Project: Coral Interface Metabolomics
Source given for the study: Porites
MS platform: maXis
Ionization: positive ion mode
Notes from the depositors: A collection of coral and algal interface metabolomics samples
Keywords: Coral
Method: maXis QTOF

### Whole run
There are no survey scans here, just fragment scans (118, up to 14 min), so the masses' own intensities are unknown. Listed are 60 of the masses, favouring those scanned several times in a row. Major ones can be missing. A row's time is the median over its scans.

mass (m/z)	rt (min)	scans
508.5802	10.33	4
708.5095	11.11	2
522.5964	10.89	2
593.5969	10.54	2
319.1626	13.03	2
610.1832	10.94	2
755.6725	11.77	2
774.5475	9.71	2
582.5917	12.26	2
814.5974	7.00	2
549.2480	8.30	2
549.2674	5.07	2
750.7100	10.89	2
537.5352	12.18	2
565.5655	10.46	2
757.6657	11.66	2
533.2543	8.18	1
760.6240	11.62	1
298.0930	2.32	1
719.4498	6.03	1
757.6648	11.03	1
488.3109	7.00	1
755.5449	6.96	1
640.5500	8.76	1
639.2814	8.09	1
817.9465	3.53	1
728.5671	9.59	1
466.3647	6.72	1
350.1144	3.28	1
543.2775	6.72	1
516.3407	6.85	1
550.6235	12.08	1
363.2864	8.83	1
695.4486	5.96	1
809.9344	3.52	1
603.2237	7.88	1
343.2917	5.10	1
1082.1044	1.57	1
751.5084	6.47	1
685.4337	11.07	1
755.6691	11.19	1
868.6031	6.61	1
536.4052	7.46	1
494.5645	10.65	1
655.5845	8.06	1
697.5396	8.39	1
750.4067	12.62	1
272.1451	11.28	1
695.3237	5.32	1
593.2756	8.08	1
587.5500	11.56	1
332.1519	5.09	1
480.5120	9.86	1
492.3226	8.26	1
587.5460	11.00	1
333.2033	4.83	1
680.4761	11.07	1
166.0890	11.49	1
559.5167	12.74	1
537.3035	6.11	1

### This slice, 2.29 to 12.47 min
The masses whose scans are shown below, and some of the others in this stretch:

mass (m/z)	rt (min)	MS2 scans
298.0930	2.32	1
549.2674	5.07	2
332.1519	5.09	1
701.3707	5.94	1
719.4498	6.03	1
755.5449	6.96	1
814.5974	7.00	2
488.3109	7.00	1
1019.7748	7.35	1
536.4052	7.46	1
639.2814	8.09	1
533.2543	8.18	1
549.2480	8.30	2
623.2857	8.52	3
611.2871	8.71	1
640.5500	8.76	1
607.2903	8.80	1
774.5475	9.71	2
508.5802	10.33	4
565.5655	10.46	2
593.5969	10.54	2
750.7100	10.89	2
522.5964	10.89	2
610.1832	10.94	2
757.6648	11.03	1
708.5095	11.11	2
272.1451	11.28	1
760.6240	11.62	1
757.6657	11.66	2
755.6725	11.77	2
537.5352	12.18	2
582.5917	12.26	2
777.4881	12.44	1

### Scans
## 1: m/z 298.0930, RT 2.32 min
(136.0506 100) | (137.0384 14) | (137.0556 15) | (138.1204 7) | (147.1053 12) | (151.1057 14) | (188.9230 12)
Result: Ion formula probably C14H12N5O3+. Estimated probability 0.51.
Assigned peaks:
- 136.0506 C6H6N3O+

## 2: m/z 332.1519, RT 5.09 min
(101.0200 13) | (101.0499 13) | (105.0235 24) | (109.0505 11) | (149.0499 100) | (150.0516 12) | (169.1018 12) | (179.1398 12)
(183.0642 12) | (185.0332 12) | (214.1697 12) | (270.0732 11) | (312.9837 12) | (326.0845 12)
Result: Low-mass fragments fit 169.1018 C13H13+. No confident formula. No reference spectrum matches.

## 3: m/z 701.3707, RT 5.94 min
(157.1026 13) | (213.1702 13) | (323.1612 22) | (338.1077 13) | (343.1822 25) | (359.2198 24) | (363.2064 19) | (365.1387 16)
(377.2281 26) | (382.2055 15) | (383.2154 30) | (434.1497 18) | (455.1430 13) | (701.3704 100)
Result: C41H46FN8O2+ fits the precursor's mass; [M+H]+ of C41H45FN8O2. Structure not assigned.
Assigned peaks:
- 701.3704 precursor
- 434.1497 C25H18N6O2+•
- 383.2154 C28H28F+
- 365.1387 C23H17N4O+
- 359.2198 C18H27N6O2+
- 338.1077 C22H13FN3+
- 213.1702 C10H21N4O+
- 157.1026 C9H14FO+

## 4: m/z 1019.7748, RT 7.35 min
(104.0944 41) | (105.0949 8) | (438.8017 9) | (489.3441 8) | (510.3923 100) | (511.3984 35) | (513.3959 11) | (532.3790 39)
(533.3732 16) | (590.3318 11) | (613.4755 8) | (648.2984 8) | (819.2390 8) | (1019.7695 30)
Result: Ion formula probably C52H113N2O12P2+. Another ion of the same compound would help confirm this. Estimated probability 0.67.

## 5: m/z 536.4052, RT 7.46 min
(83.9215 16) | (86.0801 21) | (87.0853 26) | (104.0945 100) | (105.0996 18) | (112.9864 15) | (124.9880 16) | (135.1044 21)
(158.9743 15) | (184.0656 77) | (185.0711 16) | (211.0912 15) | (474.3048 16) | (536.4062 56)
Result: No confident formula. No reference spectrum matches.

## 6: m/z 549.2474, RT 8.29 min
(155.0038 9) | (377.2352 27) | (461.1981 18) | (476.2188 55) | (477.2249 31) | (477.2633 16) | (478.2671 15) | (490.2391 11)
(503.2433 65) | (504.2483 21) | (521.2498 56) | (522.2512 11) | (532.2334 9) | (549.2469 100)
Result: Ion formula probably C32H37O8+.

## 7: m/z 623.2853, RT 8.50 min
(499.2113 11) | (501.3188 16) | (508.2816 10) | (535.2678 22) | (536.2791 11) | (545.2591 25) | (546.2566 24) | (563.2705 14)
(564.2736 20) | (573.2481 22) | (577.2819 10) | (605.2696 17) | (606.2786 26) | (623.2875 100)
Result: Ion formula probably C36H39N4O6+.

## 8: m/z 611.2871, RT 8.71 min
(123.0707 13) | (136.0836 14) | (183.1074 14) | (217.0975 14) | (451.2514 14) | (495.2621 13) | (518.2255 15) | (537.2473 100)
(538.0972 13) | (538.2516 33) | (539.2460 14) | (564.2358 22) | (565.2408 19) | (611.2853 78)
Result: Ion formula probably C35H39N4O6+. Estimated probability 0.61. Class: Tetrapyrroles and derivatives.
Structure candidates for C35H38N4O6 [M+H]+, most likely first:
- C=CC1=C(C)C(C=c2[nH]c(=Cc3[nH]c(C=C4NC(=O)C(C)=C4C=C)c(C)c3CCC(=O)OC)c(CCC(=O)OC)c2C)=NC1=O (0.19)
- CCC1c2cc3[nH]c4c(c3C)C(=O)C(C(=O)OC)c4c3nc(cc4[nH]c(cc(n2)C1C)c(C(C)=O)c4C)C(C)C3CCC(=O)O (0.06)
- C=CC1=C(C)C(=O)NC1=Cc1[nH]c(C=c2[nH]c(=CC3=NC(=O)C(C)=C3CCC(=O)OC)c(CCC(=O)OC)c2C)c(C=C)c1C (0.04)
- other (0.71)
Assigned peaks:
- 611.2853 precursor
- 539.2460 C35H31N4O2+
- 537.2473 C32H33N4O4+ loss of C3H6O2
- 217.0975 C12H13N2O2+

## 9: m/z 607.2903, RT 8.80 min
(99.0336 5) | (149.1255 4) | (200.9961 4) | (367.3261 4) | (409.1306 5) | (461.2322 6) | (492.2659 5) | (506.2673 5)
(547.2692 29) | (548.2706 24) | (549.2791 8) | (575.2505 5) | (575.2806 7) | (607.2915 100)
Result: Ion formula probably C30H48NaO9S+. This scan alone may not settle the call.

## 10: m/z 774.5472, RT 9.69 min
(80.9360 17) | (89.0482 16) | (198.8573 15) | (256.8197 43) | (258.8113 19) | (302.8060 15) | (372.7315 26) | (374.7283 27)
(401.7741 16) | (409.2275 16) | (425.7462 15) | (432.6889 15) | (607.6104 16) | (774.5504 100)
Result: Ion formula probably C43H77NNaO9+. Another ion of the same compound would help confirm this. Much of the strong signal is not assigned to this ion.

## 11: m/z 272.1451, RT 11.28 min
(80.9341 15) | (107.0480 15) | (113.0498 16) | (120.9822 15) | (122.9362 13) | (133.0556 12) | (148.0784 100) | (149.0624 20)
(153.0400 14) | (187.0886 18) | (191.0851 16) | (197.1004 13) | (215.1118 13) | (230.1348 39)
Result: Precursor loses C2H2O to 230.1348. No confident formula. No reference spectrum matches.

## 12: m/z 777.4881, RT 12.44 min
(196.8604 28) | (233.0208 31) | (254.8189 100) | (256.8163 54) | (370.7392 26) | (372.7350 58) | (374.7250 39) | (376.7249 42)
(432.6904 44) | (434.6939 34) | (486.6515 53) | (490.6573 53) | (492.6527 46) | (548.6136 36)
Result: No confident formula. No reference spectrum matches.

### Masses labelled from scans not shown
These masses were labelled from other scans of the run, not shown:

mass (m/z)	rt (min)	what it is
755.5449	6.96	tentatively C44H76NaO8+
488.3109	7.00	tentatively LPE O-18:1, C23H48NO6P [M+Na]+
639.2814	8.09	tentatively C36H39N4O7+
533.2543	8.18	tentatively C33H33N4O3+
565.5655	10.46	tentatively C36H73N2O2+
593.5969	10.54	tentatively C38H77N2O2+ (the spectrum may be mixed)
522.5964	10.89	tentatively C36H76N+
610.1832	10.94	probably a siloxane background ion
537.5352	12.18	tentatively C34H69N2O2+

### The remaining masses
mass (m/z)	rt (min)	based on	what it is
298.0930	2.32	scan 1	tentatively C14H12N5O3+
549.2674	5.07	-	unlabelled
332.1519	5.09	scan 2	unlabelled
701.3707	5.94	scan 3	probably C41H45FN8O2 [M+H]+
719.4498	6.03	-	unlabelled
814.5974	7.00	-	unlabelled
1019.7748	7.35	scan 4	tentatively C52H113N2O12P2+
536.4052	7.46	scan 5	unlabelled
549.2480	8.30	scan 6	tentatively C32H37O8+
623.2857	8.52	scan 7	tentatively C36H39N4O6+
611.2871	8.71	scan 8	tentatively C35H39N4O6+
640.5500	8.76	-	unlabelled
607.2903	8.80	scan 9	tentatively C30H48NaO9S+
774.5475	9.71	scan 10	tentatively C43H77NNaO9+ (the spectrum may be mixed)
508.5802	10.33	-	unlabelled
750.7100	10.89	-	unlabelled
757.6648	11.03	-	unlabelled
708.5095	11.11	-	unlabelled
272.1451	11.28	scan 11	unlabelled
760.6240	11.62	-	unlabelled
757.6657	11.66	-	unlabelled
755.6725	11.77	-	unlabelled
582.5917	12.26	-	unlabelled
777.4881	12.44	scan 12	unlabelled